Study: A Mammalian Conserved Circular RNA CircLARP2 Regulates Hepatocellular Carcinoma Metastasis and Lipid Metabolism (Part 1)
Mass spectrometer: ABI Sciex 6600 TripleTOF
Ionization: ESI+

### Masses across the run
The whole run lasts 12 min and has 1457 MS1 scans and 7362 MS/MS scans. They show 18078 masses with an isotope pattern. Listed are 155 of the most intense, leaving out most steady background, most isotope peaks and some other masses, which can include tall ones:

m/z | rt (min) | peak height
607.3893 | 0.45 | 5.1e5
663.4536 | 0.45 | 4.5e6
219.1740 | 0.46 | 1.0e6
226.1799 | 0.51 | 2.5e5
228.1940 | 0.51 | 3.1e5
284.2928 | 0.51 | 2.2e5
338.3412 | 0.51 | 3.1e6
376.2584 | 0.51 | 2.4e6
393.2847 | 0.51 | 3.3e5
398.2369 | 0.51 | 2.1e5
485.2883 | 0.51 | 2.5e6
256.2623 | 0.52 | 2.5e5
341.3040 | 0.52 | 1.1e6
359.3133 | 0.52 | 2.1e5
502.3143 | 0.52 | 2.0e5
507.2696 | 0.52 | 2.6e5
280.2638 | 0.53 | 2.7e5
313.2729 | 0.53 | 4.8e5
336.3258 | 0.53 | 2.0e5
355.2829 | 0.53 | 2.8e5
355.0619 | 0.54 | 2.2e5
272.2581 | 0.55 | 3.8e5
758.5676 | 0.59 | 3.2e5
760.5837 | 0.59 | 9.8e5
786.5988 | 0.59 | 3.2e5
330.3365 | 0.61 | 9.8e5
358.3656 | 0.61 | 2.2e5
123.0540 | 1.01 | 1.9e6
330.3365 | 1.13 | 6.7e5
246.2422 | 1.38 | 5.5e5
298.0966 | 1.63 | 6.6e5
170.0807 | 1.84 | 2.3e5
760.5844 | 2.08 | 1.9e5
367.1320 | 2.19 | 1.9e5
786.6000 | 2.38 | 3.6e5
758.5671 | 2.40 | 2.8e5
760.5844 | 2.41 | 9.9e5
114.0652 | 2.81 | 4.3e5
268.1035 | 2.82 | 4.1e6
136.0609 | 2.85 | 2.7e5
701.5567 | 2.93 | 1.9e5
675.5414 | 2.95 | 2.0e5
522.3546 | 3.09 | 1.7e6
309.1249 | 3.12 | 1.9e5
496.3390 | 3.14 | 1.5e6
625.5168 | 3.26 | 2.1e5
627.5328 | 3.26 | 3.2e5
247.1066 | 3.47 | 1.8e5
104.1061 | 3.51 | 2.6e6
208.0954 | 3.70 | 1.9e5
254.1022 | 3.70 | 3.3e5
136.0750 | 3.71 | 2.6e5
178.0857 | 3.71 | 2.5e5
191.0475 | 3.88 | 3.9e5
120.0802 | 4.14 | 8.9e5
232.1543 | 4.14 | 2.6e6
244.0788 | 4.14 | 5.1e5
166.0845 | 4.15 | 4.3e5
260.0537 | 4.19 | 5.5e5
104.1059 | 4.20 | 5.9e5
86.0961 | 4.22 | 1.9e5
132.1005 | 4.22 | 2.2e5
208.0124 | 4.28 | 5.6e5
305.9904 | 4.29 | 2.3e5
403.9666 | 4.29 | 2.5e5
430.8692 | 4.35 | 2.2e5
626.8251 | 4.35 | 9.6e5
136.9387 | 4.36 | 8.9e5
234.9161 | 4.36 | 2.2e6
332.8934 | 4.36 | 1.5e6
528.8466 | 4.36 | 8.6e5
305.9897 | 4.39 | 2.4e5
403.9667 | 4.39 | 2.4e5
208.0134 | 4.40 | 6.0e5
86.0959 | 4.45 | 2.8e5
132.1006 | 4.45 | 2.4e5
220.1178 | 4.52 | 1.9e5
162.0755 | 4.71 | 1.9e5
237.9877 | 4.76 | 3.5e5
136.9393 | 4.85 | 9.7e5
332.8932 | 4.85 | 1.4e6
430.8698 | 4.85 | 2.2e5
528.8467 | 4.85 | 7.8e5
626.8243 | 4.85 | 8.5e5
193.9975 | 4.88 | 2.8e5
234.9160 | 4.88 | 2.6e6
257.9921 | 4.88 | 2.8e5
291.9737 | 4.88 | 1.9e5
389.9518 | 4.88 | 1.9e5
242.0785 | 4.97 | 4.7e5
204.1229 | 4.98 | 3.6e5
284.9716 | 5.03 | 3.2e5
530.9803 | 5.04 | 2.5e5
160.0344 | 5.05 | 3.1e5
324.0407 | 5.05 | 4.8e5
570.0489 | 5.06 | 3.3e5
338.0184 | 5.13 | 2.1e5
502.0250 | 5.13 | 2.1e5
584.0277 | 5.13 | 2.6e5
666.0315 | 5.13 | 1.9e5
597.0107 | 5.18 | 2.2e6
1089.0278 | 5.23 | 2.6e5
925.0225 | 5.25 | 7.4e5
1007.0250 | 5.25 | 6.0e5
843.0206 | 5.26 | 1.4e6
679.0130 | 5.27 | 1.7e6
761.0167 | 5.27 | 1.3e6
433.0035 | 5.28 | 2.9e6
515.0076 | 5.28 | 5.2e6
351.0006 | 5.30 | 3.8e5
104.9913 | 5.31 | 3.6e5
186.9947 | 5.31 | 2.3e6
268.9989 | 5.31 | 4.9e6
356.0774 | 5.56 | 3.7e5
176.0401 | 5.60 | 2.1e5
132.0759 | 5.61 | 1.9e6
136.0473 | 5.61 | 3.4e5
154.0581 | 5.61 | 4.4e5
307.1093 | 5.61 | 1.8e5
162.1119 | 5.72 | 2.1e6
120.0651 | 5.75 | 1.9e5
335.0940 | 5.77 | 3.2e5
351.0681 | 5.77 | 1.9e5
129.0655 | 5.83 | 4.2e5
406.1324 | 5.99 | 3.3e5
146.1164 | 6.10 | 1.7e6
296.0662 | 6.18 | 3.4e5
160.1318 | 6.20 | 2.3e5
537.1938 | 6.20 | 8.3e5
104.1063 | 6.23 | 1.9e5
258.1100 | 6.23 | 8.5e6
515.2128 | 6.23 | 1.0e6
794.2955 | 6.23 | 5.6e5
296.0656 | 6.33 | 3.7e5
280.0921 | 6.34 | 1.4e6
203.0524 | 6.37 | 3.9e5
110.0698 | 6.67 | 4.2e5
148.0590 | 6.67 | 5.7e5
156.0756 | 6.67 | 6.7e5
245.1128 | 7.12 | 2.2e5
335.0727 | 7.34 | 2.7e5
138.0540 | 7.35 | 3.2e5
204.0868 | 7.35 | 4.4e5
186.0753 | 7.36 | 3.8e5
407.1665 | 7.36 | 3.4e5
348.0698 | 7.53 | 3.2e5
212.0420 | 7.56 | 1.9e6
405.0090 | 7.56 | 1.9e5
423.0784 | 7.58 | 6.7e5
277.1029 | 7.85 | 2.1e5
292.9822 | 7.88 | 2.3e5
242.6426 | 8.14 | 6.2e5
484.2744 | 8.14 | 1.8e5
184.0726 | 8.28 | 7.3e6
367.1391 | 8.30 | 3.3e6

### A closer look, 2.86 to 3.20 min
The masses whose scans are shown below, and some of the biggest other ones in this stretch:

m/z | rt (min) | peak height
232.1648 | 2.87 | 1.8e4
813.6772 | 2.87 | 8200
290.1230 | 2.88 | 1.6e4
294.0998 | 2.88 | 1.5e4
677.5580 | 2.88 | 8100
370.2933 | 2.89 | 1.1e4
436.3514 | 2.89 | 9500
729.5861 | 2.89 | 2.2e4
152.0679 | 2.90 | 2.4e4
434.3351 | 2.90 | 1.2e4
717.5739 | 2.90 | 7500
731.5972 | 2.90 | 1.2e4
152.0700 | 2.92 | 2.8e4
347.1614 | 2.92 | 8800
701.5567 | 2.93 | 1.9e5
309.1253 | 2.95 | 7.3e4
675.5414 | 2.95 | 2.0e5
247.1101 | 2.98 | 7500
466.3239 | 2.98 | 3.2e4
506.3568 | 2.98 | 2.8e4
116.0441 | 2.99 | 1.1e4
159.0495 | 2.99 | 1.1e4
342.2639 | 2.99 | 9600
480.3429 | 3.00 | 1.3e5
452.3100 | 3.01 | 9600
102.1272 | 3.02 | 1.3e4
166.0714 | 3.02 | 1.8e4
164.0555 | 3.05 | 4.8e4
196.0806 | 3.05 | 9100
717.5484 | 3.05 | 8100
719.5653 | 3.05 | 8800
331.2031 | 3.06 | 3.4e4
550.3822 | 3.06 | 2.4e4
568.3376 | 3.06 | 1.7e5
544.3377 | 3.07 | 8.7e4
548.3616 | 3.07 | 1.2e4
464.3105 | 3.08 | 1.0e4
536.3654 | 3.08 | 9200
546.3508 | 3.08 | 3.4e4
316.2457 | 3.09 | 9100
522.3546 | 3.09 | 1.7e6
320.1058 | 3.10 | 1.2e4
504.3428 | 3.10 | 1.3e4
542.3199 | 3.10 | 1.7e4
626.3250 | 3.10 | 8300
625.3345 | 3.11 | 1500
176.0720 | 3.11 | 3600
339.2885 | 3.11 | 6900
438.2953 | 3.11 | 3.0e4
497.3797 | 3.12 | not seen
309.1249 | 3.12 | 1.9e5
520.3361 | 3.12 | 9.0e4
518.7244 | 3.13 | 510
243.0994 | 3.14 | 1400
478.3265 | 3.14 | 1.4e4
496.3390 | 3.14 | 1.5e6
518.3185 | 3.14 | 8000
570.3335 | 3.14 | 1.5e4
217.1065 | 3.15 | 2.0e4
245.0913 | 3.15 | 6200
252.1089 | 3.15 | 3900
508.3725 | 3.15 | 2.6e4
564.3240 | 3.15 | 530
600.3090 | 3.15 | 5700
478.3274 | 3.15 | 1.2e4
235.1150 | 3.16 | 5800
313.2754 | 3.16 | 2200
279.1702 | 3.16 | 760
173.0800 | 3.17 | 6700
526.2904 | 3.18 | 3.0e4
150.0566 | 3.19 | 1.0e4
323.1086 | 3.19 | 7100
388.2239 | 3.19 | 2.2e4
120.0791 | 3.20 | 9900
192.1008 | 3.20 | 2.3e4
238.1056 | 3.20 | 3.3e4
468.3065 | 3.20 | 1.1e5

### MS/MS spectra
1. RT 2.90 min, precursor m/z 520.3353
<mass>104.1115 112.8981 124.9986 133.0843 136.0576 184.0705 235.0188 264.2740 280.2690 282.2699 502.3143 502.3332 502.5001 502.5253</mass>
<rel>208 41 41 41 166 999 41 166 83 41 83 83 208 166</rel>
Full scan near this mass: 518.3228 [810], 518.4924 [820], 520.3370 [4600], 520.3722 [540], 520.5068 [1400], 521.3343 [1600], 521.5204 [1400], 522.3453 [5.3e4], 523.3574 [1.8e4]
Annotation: Ion formula probably C26H51NO7P+. This scan alone may not settle the call.

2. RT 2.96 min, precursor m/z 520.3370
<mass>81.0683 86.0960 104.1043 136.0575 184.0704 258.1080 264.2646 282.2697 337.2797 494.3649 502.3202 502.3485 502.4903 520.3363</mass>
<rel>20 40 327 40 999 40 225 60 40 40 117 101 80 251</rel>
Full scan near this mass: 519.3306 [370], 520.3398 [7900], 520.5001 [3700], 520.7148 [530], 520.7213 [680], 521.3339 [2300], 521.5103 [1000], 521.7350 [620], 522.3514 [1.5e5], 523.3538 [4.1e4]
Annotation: Ion formula probably C26H51NO7P+. This scan alone may not settle the call.

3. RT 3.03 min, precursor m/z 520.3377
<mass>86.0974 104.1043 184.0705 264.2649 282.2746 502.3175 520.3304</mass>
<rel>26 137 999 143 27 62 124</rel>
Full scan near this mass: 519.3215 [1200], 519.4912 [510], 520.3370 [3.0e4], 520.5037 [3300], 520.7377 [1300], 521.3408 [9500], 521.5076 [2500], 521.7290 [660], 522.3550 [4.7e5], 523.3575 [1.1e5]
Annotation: Ion formula probably C26H51NO7P+. This scan alone may not settle the call.

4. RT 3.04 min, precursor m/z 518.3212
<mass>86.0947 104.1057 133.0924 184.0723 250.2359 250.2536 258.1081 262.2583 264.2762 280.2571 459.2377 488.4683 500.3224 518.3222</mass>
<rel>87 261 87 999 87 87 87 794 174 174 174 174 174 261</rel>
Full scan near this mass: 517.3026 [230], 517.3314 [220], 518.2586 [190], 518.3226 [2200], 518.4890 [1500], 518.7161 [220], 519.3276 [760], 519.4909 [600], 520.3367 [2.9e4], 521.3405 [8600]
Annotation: The ion is C24H50NNaO7P+. This ion alone may not settle the call. The spectrum may be mixed.

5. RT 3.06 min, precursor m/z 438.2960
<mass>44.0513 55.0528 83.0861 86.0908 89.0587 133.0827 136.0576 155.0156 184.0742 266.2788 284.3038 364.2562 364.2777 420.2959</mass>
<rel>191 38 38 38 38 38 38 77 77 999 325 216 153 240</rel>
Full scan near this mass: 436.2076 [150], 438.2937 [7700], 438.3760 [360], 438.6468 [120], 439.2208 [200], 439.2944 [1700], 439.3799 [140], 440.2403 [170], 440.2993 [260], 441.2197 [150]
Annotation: Ion formula probably C21H45NO6P+.

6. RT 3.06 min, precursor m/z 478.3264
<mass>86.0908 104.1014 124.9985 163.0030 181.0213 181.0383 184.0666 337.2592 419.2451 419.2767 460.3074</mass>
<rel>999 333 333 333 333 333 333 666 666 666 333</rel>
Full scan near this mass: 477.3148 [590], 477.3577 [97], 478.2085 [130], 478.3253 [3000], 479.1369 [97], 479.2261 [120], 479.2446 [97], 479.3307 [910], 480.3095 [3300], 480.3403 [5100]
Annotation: The ion is C24H49NO6P+. This scan alone may not settle the call.

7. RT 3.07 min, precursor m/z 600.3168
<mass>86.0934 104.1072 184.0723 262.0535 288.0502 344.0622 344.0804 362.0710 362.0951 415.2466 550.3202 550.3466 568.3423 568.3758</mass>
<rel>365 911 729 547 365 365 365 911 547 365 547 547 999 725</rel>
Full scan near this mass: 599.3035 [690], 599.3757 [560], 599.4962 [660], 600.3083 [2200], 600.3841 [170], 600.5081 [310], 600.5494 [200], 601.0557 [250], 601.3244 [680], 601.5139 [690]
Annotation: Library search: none. No confident formula. By mass alone: 104.1072 C5H14NO+. Commonly read as 104.1072 (choline), though other structures fit.

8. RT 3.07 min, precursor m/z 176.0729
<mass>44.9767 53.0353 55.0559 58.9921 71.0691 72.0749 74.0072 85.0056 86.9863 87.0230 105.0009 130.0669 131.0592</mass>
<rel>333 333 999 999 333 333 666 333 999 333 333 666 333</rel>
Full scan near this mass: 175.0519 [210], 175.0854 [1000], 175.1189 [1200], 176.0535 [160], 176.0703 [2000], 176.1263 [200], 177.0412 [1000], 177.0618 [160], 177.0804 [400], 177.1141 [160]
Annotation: The ion is C7H14NO2S+. This scan alone may not settle the call. Much of the strong signal is not assigned to this ion.

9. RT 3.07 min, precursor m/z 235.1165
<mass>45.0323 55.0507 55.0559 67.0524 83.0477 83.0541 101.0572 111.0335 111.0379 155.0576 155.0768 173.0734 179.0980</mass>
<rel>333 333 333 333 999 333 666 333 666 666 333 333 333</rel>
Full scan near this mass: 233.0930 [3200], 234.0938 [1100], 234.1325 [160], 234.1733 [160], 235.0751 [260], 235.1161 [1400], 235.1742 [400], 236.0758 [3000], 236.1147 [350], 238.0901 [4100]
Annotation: The ion is C10H19O6+. This scan alone may not settle the call. Much of the strong signal is not assigned to this ion.

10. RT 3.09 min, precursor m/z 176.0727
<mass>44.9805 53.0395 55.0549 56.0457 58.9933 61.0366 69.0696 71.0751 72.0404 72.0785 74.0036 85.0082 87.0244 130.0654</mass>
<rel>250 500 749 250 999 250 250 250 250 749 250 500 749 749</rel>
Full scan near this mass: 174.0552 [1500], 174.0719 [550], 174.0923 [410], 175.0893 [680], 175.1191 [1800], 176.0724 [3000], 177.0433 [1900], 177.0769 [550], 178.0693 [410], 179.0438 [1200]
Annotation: Ion formula probably C7H14NO2S+. This scan alone may not settle the call. Much of the strong signal is not assigned to this ion.

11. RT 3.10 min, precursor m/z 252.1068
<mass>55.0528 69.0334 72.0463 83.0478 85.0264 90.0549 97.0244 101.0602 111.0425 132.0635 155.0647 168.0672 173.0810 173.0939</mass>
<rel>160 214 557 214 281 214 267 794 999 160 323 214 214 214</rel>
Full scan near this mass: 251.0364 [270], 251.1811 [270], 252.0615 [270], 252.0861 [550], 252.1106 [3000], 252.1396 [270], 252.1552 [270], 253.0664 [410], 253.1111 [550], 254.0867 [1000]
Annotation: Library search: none. No confident formula. Mass differences fit C6H10O5 to 90.0549. By mass alone: 90.0549 C3H8NO2+, 55.0528 C4H7+.

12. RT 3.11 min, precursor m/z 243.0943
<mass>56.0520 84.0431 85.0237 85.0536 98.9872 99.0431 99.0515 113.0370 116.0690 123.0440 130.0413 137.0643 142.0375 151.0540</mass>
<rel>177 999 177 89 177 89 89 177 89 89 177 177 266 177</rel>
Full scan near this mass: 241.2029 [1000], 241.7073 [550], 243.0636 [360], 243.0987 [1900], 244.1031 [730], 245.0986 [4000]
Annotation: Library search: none. Ranked ion formulas (unconfirmed): C11H13F2N2O2+ 0.37. By mass alone: 116.0690 C5H10NO2+.

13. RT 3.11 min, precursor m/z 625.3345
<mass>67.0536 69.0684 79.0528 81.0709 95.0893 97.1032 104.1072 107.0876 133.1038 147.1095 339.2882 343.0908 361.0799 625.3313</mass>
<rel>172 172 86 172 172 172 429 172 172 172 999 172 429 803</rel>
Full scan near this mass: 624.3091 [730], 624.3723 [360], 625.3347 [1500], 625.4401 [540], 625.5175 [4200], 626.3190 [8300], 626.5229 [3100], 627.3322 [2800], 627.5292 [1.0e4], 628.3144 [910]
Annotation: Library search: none. No confident formula. By mass alone: 104.1072 C5H14NO+, 81.0709 C6H9+, 69.0684 C5H9+. Commonly read as 104.1072 (choline), though other structures fit. The spectrum may be mixed.

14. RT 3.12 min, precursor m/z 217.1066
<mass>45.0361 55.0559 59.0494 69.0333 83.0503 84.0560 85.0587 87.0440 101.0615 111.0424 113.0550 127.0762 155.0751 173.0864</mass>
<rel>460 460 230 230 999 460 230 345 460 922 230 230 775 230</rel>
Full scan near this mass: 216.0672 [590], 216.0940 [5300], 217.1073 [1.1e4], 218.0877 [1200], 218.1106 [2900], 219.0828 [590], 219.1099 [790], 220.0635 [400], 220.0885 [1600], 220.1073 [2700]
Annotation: [M+H]+ of C10H16O5; best candidate, uncertain: Lactone G (AA-DEG), O=C1CCCCC(=O)OCCOCCO1. This scan alone may not settle the call.
Fragment ions: 59.0494 C3H7O+ | 69.0333 C4H5O+ | 83.0503 C5H7O+ | 87.0440 C4H7O2+ | 111.0424 C6H7O2+ | 127.0762 C7H11O2+
Candidates for C10H16O5 [M+H]+, with the chance of each: Lactone G (AA-DEG), O=C1CCCCC(=O)OCCOCCO1 66% | other 34%

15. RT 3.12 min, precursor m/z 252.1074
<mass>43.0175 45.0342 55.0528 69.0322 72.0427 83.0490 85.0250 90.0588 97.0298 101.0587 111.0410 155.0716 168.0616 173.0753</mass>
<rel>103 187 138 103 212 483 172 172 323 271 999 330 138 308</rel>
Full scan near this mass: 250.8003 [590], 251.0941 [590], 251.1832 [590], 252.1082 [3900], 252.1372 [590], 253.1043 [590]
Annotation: Ion formula probably C9H18NO7+. The call may need more than this one scan.
Fragment ions: 43.0175 C2H3O+ | 45.0342 C2H5O+ | 55.0528 C4H7+ | 69.0322 C4H5O+ | 72.0427 C3H6NO+ | 83.0490 C5H7O+ | 97.0298 C5H5O2+ | 101.0587 C5H9O2+ | 155.0716 C8H11O3+
Candidates for C9H17NO7 [M+H]+, with the chance of each: CC(NC(C=O)C(O)C(O)C(O)CO)C(=O)O 8% | N-(1-deoxy-fructopyranos-1-yl)-alanine betaine, CC(NCC1(O)OCC(O)C(O)C1O)C(=O)O 4% | N-(1-Deoxy-1-fructosyl)alanine, CC(NCC1(O)OC(CO)C(O)C1O)C(=O)O 4% | other 84%

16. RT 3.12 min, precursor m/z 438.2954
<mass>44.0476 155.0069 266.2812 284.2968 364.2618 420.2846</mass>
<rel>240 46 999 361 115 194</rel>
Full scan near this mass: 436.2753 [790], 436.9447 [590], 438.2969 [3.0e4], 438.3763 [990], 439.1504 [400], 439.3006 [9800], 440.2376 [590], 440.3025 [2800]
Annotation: Ion formula probably C21H45NO6P+. This scan alone may not settle the call.

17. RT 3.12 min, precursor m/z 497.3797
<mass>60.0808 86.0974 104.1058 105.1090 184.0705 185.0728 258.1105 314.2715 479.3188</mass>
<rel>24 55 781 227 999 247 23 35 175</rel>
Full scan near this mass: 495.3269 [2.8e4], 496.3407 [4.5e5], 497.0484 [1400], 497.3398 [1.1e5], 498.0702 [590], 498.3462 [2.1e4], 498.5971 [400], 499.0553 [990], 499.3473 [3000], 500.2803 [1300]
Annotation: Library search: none. No confident formula. By mass alone: 104.1058 C5H14NO+, 86.0974 C5H12N+. Commonly read as 104.1058 (choline), though other structures fit.

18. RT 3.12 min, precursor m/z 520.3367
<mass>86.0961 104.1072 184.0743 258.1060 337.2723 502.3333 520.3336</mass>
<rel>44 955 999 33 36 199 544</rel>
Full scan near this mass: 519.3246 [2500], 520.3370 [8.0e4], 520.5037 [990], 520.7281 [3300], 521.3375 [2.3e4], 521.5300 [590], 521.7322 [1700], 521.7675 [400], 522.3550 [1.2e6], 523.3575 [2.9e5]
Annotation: Fragments are those of a lysophosphatidylcholine. Mass fits LPC 18:2, C26H50NO7P, as [M+H]+. Double-bond position and branching are not determined.
Fragment ions: 86.0961 C5H12N+ | 104.1072 C5H14NO+ | 502.3333 C26H49NO6P+ | 520.3336 precursor

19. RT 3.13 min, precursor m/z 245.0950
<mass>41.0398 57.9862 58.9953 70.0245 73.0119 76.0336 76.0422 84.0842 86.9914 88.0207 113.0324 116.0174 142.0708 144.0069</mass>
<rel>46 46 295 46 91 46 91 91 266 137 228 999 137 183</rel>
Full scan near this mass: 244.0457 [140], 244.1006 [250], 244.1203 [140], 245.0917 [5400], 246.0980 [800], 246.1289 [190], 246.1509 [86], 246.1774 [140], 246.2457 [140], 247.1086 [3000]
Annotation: Ion formula probably C10H17N2O3S+.
Fragment ions: 41.0398 C3H5+ | 58.9953 C2H3S+ | 73.0119 C3H5S+ | 86.9914 C3H3OS+ | 88.0207 C3H6NS+ | 116.0174 C4H6NOS+
Candidates for C10H16N2O3S [M+H]+, with the chance of each: CCC(C)C1=NC(C(=O)NCC(=O)O)CS1 (in silico) 11% | other 89%

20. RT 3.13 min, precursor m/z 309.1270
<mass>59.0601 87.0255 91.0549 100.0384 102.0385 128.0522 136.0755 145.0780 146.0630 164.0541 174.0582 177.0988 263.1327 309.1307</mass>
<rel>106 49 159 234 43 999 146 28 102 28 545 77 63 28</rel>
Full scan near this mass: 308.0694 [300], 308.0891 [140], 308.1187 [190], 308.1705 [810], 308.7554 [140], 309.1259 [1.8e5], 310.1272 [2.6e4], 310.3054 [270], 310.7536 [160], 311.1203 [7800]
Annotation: [M+H]+ of C15H20N2O3S, probably benzylpenilloic acid, CC1(C)SC(CNC(=O)Cc2ccccc2)NC1C(=O)O. Class: Carboxylic acids and derivatives.
Fragment ions: 59.0601 C2H7N2+ | 87.0255 C4H7S+ | 91.0549 C7H7+ benzyl/tropylium | 100.0384 C4H6NO2+ | 102.0385 C4H8NS+ | 128.0522 C6H10NS+ | 136.0755 C8H10NO+ (*NC(=O)Cc1ccccc1) | 146.0630 C6H12NOS+ | 174.0582 C7H12NO2S+ (*CC1NC(C(=O)O)C(C)(C)S1)
Candidates for C15H20N2O3S [M+H]+, with the chance of each: benzylpenilloic acid, CC1(C)SC(CNC(=O)Cc2ccccc2)NC1C(=O)O 77% | other 23%

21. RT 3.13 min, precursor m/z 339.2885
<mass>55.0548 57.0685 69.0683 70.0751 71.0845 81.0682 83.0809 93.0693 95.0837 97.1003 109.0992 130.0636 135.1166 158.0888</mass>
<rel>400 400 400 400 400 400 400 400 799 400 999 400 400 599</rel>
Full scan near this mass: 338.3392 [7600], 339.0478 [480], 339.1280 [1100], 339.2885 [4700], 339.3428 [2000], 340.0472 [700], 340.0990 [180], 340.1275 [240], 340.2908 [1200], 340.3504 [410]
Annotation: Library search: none. No confident formula. By mass alone: 97.1003 C7H13+, 71.0845 C5H11+, 69.0683 C5H9+, 57.0685 C4H9+, 55.0548 C4H7+.

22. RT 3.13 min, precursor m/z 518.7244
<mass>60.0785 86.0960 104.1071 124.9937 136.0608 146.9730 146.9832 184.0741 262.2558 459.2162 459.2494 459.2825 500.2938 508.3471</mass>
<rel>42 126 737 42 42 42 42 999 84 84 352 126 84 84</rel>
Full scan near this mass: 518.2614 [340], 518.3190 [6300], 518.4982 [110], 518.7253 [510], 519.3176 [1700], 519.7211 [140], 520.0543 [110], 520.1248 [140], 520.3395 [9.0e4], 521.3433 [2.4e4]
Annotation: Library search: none. No confident formula. By mass alone: 104.1071 C5H14NO+, 86.0960 C5H12N+. Commonly read as 104.1071 (choline), though other structures fit. The spectrum may be mixed.

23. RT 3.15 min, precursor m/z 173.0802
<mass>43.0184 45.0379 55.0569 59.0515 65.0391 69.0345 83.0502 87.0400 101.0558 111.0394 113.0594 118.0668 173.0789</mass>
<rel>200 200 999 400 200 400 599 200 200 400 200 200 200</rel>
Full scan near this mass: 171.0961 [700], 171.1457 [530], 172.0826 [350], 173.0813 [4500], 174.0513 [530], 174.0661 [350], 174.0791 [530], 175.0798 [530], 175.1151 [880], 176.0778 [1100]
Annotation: The ion is C8H13O4+. Much of the strong signal is not assigned to this ion.

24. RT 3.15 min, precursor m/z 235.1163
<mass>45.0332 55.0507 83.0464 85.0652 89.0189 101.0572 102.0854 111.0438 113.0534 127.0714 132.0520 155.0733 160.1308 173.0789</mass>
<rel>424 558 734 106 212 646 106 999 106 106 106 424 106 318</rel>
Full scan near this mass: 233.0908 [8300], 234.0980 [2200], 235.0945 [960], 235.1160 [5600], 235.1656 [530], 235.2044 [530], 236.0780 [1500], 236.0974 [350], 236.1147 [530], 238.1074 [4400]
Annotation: C10H19O6+; most likely C10H18O6 as [M+H]+. No structure assigned. Much of the strong signal is not assigned to this ion.

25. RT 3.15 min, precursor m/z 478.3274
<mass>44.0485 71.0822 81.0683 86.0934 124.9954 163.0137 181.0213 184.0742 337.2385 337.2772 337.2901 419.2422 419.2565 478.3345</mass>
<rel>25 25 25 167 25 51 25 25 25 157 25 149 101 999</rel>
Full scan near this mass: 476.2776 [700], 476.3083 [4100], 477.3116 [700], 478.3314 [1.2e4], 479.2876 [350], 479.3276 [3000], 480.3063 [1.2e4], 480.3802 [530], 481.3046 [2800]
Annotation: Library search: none. No confident formula. Mass differences fit C3H9N to 419.2565. By mass alone: 44.0485 C2H6N+.

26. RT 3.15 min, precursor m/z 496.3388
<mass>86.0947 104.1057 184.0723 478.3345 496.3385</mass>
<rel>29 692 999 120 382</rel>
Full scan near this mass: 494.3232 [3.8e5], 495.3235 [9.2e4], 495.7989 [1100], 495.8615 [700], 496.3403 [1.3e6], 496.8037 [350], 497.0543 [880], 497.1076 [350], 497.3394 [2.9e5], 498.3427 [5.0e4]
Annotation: Fragments are those of a lysophosphatidylcholine. Mass fits LPC 16:0, C24H50NO7P, as [M+H]+.
Fragment ions: 104.1057 C5H14NO+ | 184.0723 C5H15NO4P+ | 496.3385 precursor

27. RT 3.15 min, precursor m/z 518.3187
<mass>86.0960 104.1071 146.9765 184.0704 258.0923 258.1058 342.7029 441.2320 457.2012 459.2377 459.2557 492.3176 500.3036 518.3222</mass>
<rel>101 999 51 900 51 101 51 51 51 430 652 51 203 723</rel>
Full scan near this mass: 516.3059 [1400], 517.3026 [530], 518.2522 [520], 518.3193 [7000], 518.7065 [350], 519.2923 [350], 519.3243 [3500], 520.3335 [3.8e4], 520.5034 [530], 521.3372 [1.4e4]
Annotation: Comes out with scan 26, and the two masses fit one molecule, C24H50NO7P, as [M+H]+ there and [M+Na]+ here. Without that clue: The ion is C26H49NO7P+. This scan alone may not settle the call.

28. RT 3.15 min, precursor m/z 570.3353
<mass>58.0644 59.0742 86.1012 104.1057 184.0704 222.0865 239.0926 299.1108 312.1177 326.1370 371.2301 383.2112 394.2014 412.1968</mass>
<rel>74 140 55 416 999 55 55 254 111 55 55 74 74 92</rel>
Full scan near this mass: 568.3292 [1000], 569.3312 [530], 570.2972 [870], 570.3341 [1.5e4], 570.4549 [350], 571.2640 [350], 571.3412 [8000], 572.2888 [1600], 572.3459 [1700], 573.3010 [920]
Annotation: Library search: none. No confident formula. By mass alone: 104.1057 C5H14NO+, 58.0644 C3H8N+. Commonly read as 104.1057 (choline), though other structures fit.

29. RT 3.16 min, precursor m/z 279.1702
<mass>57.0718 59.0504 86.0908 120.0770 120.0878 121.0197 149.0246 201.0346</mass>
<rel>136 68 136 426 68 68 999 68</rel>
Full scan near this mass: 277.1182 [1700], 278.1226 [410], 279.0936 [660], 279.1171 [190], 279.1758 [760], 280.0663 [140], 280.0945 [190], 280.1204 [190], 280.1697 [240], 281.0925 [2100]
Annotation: C15H23N2O3+; most likely C15H22N2O3 as [M+H]+. No structure assigned.
Fragment ions: 59.0504 C3H7O+ | 149.0246 C8H5O3+
Candidates for C15H22N2O3 [M+H]+, with the chance of each: H-Leu-Phe-OH, CC(C)CC(N)C(=O)NC(Cc1ccccc1)C(=O)O 5% | H-Phe-Leu-OH, CC(C)CC(NC(=O)C(N)Cc1ccccc1)C(=O)O 5% | other 90%

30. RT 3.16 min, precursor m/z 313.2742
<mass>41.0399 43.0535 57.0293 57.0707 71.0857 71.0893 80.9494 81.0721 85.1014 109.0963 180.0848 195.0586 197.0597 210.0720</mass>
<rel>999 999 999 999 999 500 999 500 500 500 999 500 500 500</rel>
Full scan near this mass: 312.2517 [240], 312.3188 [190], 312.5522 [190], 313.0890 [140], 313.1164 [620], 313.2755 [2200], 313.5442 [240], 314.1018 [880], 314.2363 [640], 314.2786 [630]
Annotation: Ion formula probably C19H37O3+. This scan alone may not settle the call. Much of the strong signal is not assigned to this ion.

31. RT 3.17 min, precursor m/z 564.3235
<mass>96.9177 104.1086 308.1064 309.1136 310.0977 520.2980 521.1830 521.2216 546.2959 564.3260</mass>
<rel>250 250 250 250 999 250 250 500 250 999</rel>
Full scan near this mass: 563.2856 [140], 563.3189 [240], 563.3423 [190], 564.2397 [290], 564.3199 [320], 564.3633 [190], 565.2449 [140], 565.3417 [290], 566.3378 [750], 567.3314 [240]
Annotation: Ion formula probably C25H52NNaO9P+. This ion alone may not settle the call. The spectrum may be mixed.

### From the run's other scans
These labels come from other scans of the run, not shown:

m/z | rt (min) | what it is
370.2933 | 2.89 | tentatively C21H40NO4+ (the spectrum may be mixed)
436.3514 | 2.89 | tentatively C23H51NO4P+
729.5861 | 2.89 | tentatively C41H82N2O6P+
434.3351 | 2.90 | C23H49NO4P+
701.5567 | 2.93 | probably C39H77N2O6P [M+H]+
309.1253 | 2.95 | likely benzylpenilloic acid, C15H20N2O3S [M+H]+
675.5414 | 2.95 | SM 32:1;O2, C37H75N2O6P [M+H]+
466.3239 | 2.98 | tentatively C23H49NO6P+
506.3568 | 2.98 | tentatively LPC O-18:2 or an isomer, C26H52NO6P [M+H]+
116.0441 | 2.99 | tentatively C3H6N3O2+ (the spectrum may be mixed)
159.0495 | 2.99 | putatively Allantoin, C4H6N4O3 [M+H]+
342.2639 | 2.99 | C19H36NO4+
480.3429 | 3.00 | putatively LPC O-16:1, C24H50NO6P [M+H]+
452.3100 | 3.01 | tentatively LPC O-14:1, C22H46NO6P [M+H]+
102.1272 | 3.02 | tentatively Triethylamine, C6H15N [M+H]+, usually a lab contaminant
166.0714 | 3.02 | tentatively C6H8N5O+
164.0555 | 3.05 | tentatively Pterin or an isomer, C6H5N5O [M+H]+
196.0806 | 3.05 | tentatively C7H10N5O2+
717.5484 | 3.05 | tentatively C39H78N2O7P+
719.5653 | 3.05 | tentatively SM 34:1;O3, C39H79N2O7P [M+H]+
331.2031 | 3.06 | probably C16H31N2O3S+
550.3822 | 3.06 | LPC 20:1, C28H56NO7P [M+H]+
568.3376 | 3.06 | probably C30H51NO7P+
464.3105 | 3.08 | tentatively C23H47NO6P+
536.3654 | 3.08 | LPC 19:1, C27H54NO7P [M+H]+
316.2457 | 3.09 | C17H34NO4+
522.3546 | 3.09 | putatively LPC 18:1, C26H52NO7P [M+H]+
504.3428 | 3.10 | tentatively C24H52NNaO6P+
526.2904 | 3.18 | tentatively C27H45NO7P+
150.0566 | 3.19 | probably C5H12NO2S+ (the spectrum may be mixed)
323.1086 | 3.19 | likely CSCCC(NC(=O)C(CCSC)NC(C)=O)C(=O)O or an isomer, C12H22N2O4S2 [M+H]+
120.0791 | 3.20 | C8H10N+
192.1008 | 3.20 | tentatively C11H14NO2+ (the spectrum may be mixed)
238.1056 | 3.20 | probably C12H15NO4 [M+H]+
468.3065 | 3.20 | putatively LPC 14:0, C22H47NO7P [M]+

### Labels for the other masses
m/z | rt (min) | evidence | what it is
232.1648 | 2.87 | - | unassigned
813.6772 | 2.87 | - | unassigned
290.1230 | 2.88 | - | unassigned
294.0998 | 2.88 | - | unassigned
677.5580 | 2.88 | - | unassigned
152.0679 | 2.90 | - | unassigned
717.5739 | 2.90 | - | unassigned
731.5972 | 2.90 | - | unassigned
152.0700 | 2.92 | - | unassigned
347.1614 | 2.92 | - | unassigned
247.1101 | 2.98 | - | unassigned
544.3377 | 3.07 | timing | probably [M+Na]+ of the molecule that gives 522.3546 (putatively LPC 18:1)
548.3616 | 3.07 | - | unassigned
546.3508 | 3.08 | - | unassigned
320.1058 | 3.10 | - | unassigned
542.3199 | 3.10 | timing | probably [M+Na]+ of the molecule that gives 520.3361 (LPC 18:2)
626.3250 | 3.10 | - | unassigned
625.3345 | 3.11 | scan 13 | unassigned
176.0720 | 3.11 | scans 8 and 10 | probably C7H14NO2S+ (the spectrum may be mixed)
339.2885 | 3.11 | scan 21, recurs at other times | unassigned (perhaps background, or a peak's tail)
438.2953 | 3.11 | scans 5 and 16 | tentatively C21H45NO6P+
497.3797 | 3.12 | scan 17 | unassigned
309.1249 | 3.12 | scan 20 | likely benzylpenilloic acid, C15H20N2O3S [M+H]+
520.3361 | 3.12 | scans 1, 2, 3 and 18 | LPC 18:2, C26H50NO7P [M+H]+
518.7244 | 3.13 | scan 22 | unassigned
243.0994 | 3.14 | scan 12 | unassigned
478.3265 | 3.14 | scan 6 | probably C24H49NO6P+
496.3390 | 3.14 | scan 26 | LPC 16:0, C24H50NO7P [M+H]+
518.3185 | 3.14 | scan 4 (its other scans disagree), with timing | probably [M+Na]+ of the molecule that gives 496.3390 (LPC 16:0)
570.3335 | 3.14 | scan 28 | unassigned
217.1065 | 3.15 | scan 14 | tentatively Lactone G (AA-DEG), C10H16O5 [M+H]+, usually a lab contaminant
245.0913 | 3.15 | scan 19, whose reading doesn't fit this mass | unassigned
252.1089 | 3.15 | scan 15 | tentatively C9H18NO7+
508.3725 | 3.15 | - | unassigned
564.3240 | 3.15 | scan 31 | tentatively C25H52NNaO9P+ (the spectrum may be mixed)
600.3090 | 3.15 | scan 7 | unassigned
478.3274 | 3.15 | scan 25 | unassigned
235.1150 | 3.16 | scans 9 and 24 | probably C10H18O6 [M+H]+ (the spectrum may be mixed)
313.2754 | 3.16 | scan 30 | tentatively C19H37O3+ (the spectrum may be mixed)
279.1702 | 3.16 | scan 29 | probably C15H22N2O3 [M+H]+
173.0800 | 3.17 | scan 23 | probably C8H13O4+ (the spectrum may be mixed)
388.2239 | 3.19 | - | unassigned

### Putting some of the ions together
- At 3.09 min, 2 masses probably come from one molecule, putatively LPC 18:1 (C26H52NO7P): 522.3546 [M+H]+ and 544.3377 [M+Na]+.
- At 3.12 min, 2 masses probably come from one molecule, LPC 18:2 (C26H50NO7P): 520.3361 [M+H]+ and 542.3199 [M+Na]+.
- At 3.14 min, 2 masses probably come from one molecule, LPC 16:0 (C24H50NO7P): 496.3390 [M+H]+ and 518.3185 [M+Na]+.